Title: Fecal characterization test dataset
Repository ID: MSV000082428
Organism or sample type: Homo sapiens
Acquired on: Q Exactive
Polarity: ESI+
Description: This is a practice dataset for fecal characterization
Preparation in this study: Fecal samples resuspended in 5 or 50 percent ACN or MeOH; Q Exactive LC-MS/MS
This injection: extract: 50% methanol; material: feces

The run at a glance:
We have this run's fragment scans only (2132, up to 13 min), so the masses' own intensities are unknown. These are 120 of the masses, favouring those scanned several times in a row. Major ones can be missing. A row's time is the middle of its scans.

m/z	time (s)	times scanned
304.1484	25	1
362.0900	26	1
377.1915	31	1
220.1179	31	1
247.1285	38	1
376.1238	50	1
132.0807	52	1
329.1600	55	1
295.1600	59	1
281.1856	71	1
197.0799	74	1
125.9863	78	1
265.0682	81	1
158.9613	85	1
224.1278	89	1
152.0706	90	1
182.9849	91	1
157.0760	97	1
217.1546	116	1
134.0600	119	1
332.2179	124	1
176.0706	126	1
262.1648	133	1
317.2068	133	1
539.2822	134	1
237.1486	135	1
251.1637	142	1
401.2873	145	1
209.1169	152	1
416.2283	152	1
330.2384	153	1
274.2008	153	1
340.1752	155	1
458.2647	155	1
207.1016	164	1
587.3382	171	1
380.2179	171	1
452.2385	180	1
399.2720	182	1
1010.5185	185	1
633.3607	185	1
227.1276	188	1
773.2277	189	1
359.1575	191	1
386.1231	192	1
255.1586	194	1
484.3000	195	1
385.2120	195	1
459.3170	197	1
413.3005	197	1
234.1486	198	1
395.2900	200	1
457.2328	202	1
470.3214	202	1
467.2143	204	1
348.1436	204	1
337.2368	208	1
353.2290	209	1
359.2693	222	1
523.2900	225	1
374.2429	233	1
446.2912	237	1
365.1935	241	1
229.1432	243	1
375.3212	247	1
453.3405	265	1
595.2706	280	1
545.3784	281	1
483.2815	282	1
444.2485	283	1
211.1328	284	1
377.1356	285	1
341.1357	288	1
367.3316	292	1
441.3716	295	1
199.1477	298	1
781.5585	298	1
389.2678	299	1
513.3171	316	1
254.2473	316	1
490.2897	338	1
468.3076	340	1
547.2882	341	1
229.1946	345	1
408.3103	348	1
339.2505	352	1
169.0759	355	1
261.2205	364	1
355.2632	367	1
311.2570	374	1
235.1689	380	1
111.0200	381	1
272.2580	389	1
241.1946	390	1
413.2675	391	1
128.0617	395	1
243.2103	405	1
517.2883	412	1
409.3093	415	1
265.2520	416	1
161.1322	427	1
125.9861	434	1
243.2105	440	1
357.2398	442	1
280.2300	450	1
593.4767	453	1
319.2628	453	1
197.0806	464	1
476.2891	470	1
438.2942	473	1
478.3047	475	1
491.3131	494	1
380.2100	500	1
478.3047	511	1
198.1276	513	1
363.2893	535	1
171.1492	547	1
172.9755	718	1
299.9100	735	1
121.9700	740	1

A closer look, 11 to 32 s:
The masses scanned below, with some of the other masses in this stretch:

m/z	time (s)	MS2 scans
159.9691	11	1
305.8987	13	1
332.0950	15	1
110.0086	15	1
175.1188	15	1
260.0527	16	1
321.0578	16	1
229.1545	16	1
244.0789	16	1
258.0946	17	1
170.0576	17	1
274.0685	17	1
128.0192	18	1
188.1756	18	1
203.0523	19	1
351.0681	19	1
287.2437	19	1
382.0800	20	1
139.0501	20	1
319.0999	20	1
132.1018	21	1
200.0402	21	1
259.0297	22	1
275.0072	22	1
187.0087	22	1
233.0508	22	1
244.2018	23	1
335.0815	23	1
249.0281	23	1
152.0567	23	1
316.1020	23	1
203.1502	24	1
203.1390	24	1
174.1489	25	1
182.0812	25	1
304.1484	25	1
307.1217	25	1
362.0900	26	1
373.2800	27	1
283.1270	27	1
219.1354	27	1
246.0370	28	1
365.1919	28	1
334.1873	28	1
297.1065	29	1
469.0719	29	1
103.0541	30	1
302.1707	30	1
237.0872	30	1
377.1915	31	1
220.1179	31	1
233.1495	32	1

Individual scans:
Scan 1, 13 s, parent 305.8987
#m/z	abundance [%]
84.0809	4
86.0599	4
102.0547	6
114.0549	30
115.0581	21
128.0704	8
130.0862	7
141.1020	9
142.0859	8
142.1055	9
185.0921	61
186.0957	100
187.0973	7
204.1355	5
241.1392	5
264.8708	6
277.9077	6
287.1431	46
Low-mass fragments fit 102.0547 C4H8NO2+. Formula: undetermined. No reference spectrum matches.

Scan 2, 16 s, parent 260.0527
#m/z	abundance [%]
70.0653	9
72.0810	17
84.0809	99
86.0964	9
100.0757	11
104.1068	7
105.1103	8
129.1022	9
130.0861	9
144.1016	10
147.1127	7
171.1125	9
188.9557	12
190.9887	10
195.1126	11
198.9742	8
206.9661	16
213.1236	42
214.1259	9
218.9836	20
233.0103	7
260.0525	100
Tentative composition C6H15NO8P+. This spectrum alone may not be enough to confirm it. Confidence 0.78.
Candidates for C6H14NO8P [M+H]+, with the chance of each:
glycero-3-phosphoserine, NC(COP(=O)(O)OCC(O)CO)C(=O)O 52%
NC(COP(=O)(O)OC(CO)CO)C(=O)O 3%
none of these 45%
Fragment ions:
260.0525: C6H15NO8P+ precursor
130.0861: C6H12NO2+
104.1068: C5H14NO+
100.0757: C5H10NO+
86.0964: C5H12N+
84.0809: C5H10N+
72.0810: C4H10N+
70.0653: C4H8N+

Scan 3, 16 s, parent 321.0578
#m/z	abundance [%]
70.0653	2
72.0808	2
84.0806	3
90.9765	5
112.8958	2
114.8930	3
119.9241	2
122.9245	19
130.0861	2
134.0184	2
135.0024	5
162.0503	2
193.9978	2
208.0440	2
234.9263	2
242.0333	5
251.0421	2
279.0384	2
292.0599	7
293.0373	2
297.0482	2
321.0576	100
Low-mass fragments fit 130.0861 C6H12NO2+, 84.0806 C5H10N+, 72.0808 C4H10N+, 70.0653 C4H8N+. Formula: undetermined. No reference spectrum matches.

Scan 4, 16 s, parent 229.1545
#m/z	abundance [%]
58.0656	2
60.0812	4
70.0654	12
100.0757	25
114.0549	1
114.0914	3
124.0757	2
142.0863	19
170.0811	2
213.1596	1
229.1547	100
[M]+ of C11H21N2O3; best candidate, uncertain: Tmap, CC(C(=O)N1CCCC1C(=O)[O-])[N+](C)(C)C. Confidence 0.68. Likely class: Carboxylic acids and derivatives.
Candidates for C11H20N2O3 [M]+, with the chance of each:
Tmap, CC(C(=O)N1CCCC1C(=O)[O-])[N+](C)(C)C 68%
none of these 32%
Fragment ions:
229.1547: C11H21N2O3+ precursor
170.0811: C8H12NO3+
142.0863: C7H12NO2+
124.0757: C7H10NO+
114.0914: C6H12NO+
114.0549: C5H8NO2+
100.0757: C5H10NO+
70.0654: C4H8N+
60.0812: C3H10N+
58.0656: C3H8N+

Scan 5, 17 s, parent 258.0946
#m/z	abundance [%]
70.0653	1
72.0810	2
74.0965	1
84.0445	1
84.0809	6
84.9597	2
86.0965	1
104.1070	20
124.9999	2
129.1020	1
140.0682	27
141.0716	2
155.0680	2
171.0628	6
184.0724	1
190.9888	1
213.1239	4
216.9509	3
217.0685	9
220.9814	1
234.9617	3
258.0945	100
Tentative composition C9H17NNaO6+. This ion alone may not settle the call. Confidence 0.76.
Fragment ions:
258.0945: C9H17NNaO6+ precursor
217.0685: C7H14NaO6+
171.0628: C6H12NaO4+
155.0680: C6H12NaO3+
140.0682: C5H11NNaO2+
104.1070: C5H14NO+
86.0965: C5H12N+
84.0809: C5H10N+
84.0445: C4H6NO+
74.0965: C4H12N+
72.0810: C4H10N+
70.0653: C4H8N+

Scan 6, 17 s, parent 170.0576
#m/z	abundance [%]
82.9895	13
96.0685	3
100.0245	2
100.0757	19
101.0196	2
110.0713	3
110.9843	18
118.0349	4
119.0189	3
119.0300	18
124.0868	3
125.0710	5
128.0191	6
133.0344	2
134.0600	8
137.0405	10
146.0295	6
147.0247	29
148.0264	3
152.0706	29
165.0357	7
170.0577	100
Tentative composition C6H13KNO2+. This ion alone may not settle the call.

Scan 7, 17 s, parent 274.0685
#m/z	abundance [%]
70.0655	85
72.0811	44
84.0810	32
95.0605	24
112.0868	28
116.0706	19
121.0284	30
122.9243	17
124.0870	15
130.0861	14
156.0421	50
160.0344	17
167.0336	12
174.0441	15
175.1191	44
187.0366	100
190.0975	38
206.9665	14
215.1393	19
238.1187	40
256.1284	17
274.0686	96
Low-mass fragments fit 130.0861 C6H12NO2+, 124.0870 C6H10N3+, 116.0706 C5H10NO2+, 112.0868 C5H10N3+, 95.0605 C5H7N2+, 84.0810 C5H10N+, 72.0811 C4H10N+, 70.0655 C4H8N+. Commonly read as 84.0810 (lysine or pipecolate immonium), 70.0655 (proline immonium), though other structures fit. Formula: undetermined. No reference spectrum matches.

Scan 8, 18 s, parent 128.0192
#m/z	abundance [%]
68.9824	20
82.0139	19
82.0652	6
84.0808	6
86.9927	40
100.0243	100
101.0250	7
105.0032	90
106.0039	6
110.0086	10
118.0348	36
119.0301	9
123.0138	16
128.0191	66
Probably not a sample metabolite as such: magnesium adduct ion, MgC3H6NO3+. Confidence 0.73.

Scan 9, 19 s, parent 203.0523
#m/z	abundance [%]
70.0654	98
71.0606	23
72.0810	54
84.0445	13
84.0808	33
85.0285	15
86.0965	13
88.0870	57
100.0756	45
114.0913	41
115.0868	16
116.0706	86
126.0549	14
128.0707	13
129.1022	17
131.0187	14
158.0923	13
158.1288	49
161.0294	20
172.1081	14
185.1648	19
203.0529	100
Low-mass fragments fit 126.0549 C6H8NO2+, 84.0445 C4H6NO+, 71.0606 C3H7N2+. Formula: undetermined. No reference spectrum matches.

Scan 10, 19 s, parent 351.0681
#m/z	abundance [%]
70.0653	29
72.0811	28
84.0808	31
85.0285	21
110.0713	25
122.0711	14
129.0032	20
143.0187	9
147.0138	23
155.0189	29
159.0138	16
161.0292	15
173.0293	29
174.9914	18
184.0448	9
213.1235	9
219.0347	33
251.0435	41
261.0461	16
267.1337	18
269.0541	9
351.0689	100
Low-mass fragments fit 122.0711 C6H8N3+, 110.0713 C5H8N3+, 85.0285 C4H5O2+, 84.0808 C5H10N+, 72.0811 C4H10N+, 70.0653 C4H8N+. Commonly read as 110.0713 (histidine immonium), 84.0808 (lysine or pipecolate immonium), 70.0653 (proline immonium), though other structures fit. Formula: undetermined. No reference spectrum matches.

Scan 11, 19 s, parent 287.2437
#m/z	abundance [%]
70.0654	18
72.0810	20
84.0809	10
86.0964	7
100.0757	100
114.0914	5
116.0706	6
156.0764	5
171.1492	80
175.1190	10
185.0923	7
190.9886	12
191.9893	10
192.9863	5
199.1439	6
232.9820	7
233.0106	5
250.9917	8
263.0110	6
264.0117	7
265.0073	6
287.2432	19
[M+H]+ of C14H30N4O2; best candidate, uncertain: N1,N12-Diacetylspermine, CC(=O)NCCCNCCCCNCCCNC(C)=O. Confidence 0.69. Likely class: Carboximidic acids and derivatives.
Candidates for C14H30N4O2 [M+H]+, with the chance of each:
N1,N12-Diacetylspermine, CC(=O)NCCCNCCCCNCCCNC(C)=O 69%
none of these 31%
Fragment ions:
287.2432: C14H31N4O2+ precursor
199.1439: C10H19N2O2+
175.1190: C6H15N4O2+
171.1492: C9H19N2O+
156.0764: C6H10N3O2+
116.0706: C5H10NO2+
114.0914: C6H12NO+
100.0757: C5H10NO+
86.0964: C5H12N+
84.0809: C5H10N+
72.0810: C4H10N+
70.0654: C4H8N+

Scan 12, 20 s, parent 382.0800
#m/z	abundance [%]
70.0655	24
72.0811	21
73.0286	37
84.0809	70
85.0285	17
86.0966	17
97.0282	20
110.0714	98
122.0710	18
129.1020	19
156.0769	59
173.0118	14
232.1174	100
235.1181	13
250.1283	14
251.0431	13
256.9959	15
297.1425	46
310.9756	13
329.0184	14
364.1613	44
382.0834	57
Low-mass fragments fit 122.0710 C6H8N3+, 110.0714 C5H8N3+, 97.0282 C5H5O2+, 86.0966 C5H12N+, 85.0285 C4H5O2+, 84.0809 C5H10N+, 73.0286 C3H5O2+, 72.0811 C4H10N+, 70.0655 C4H8N+. Commonly read as 110.0714 (histidine immonium), 86.0966 (leucine or isoleucine immonium), 84.0809 (lysine or pipecolate immonium), though other structures fit. Formula: undetermined. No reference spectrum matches.

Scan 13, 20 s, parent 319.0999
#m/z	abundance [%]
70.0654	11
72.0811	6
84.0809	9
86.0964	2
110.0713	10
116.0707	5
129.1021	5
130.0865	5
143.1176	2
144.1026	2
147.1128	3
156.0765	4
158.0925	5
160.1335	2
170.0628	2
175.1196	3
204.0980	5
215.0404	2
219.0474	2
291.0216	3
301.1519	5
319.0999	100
Low-mass fragments fit 158.0925 C6H12N3O2+, 156.0765 C6H10N3O2+, 130.0865 C6H12NO2+, 129.1021 C6H13N2O+, 116.0707 C5H10NO2+, 110.0713 C5H8N3+, 86.0964 C5H12N+, 84.0809 C5H10N+, 72.0811 C4H10N+, 70.0654 C4H8N+. Commonly read as 110.0713 (histidine immonium), 86.0964 (leucine or isoleucine immonium), 84.0809 (lysine or pipecolate immonium), though other structures fit. Formula: undetermined. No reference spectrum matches.

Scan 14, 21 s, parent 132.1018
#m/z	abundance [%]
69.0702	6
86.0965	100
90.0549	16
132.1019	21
Tentatively Leucine, CC(C)CC(N)C(=O)O or a related isomer (C6H13NO2, [M+H]+). Confidence 0.55. Likely class: Carboxylic acids and derivatives.
Fragment ions:
132.1019: C6H14NO2+ precursor
90.0549: C3H8NO2+
86.0965: C5H12N+
69.0702: C5H9+

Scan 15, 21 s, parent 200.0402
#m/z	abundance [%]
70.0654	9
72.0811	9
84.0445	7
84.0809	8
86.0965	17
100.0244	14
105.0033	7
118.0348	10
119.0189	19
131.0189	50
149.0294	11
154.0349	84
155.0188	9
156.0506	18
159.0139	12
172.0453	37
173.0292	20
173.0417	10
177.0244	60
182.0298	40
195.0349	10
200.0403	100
Precursor loses H2O to 182.0298, HCN to 173.0292, CO to 172.0453, CH2O2 to 154.0349. Formula: undetermined. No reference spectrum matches.

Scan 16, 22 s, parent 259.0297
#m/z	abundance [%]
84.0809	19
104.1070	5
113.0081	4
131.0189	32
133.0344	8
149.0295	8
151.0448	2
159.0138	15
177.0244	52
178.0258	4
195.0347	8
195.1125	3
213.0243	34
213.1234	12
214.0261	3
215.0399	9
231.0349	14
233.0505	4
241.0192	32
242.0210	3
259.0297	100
Precursor loses H2O to 241.0192, CO to 231.0349, CO2 to 215.0399, CH2O2 to 213.0243. Formula: undetermined. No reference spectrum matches.

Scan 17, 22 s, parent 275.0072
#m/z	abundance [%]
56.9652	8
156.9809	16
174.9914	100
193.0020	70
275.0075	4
Reads as metal adduct ion. Confidence 0.89.

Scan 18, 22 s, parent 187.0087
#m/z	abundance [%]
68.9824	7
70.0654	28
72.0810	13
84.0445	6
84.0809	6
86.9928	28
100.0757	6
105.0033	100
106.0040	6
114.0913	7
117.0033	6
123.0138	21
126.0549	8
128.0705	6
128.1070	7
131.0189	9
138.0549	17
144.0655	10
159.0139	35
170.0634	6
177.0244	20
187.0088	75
Precursor loses CO to 159.0139. Formula: undetermined. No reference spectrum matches.

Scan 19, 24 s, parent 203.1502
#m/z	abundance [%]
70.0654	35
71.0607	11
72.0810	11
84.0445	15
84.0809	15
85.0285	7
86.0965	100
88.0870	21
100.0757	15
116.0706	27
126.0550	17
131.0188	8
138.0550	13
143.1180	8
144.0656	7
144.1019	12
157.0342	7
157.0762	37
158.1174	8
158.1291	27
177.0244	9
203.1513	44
C8H19N4O2+; most likely C8H18N4O2 as [M+H]+. No structure assigned. Confidence 0.93. Likely class: Carboxylic acids and derivatives.
Candidates for C8H18N4O2 [M+H]+, with the chance of each:
Symmetric dimethylarginine, CN=C(NC)NCCCC(N)C(=O)O 11%
none of these 89%
Fragment ions:
203.1513: C8H19N4O2+ precursor
158.1291: C7H16N3O+
144.1019: C7H14NO2+
143.1180: C7H15N2O+
116.0706: C5H10NO2+
100.0757: C5H10NO+
88.0870: C3H10N3+
86.0965: C5H12N+
85.0285: C4H5O2+
84.0809: C5H10N+
84.0445: C4H6NO+
72.0810: C4H10N+
71.0607: C3H7N2+
70.0654: C4H8N+

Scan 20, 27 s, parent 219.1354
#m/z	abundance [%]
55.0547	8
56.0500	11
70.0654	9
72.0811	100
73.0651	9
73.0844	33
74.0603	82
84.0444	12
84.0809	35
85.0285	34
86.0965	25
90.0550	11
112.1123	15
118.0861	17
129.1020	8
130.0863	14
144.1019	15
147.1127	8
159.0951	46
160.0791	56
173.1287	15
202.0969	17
Low-mass fragments fit 173.1287 C8H17N2O2+, 147.1127 C6H15N2O2+, 144.1019 C7H14NO2+, 130.0863 C6H12NO2+, 129.1020 C6H13N2O+, 118.0861 C5H12NO2+, 112.1123 C7H14N+, 90.0550 C3H8NO2+, 86.0965 C5H12N+, 85.0285 C4H5O2+, 84.0809 C5H10N+, 84.0444 C4H6NO+, 74.0603 C3H8NO+, 73.0651 C4H9O+, 72.0811 C4H10N+, 70.0654 C4H8N+, 56.0500 C3H6N+, 55.0547 C4H7+. Commonly read as 86.0965 (leucine or isoleucine immonium), 84.0809 (lysine or pipecolate immonium), though other structures fit. Formula: undetermined. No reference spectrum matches.

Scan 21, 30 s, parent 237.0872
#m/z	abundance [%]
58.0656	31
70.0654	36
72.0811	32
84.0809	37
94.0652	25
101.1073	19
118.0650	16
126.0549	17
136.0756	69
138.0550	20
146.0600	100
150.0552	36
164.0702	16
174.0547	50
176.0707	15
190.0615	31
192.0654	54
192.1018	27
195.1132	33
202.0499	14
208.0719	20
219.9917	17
[M+H]+ of C11H12N2O4, probably Formylkynurenine, NC(CC(=O)c1ccccc1NC=O)C(=O)O. Confidence 0.82.
Candidates for C11H12N2O4 [M+H]+, with the chance of each:
Formylkynurenine, NC(CC(=O)c1ccccc1NC=O)C(=O)O 82%
4-(2-aminophenyl)-2-formamido-4-oxobutanoic acid, Nc1ccccc1C(=O)CC(NC=O)C(=O)O 7%
none of these 11%
Fragment ions:
202.0499: C11H8NO3+
192.0654: C10H10NO3+
176.0707: C10H10NO2+
174.0547: C10H8NO2+
164.0702: C9H10NO2+ from *CC(=O)c1ccccc1NC=O
150.0552: C8H8NO2+ from *C(=O)c1ccccc1NC=O
146.0600: C9H8NO+
138.0550: C7H8NO2+
136.0756: C8H10NO+
126.0549: C6H8NO2+
118.0650: C8H8N+
94.0652: C6H8N+
84.0809: C5H10N+
70.0654: C4H8N+
58.0656: C3H8N+

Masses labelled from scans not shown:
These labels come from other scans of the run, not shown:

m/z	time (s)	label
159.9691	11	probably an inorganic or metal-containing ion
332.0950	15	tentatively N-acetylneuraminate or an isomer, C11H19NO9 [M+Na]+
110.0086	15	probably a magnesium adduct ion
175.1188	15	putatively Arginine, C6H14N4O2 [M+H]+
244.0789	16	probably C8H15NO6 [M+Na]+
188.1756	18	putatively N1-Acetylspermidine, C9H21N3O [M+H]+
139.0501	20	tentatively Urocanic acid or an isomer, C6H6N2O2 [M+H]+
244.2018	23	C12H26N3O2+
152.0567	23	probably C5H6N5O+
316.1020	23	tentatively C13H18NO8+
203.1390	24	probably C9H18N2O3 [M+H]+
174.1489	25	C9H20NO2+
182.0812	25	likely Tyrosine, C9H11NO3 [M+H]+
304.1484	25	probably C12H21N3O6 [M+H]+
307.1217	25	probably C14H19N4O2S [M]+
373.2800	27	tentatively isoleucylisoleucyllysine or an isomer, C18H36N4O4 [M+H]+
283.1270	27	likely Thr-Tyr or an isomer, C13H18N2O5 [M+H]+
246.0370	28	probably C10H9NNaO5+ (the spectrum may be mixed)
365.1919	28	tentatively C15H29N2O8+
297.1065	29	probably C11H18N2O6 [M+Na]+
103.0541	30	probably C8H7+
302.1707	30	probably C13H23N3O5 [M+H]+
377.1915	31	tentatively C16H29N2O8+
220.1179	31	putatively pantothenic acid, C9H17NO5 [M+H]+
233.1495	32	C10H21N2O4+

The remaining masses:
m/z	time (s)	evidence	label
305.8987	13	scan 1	unassigned
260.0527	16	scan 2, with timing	tentatively C6H15NO8P+, though it may just be [M+K]+ of the molecule that gives 244.0789 (C8H15NO6)
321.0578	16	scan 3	unassigned
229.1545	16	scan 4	tentatively Tmap, C11H21N2O3 [M]+
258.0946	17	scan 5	tentatively C9H17NNaO6+
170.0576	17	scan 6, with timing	probably [M+K]+ of the molecule that gives 132.1018 (tentatively Leucine or an isomer)
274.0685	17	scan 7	unassigned
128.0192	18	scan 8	probably a magnesium adduct ion
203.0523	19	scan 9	unassigned
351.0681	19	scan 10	unassigned
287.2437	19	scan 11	tentatively N1,N12-Diacetylspermine, C14H30N4O2 [M+H]+
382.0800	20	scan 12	unassigned
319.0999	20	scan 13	unassigned
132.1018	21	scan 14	tentatively Leucine or an isomer, C6H13NO2 [M+H]+
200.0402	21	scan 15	unassigned
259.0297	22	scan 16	unassigned
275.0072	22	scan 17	probably a metal adduct ion
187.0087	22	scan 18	unassigned
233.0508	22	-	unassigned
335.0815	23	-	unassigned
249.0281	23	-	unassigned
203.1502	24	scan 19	probably C8H18N4O2 [M+H]+
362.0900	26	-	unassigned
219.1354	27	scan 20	unassigned
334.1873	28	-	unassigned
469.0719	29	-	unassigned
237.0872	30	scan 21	likely Formylkynurenine, C11H12N2O4 [M+H]+

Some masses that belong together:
- At 21 s, 2 masses probably come from one molecule, tentatively Leucine or an isomer (C6H13NO2): 132.1018 [M+H]+ and 170.0576 [M+K]+.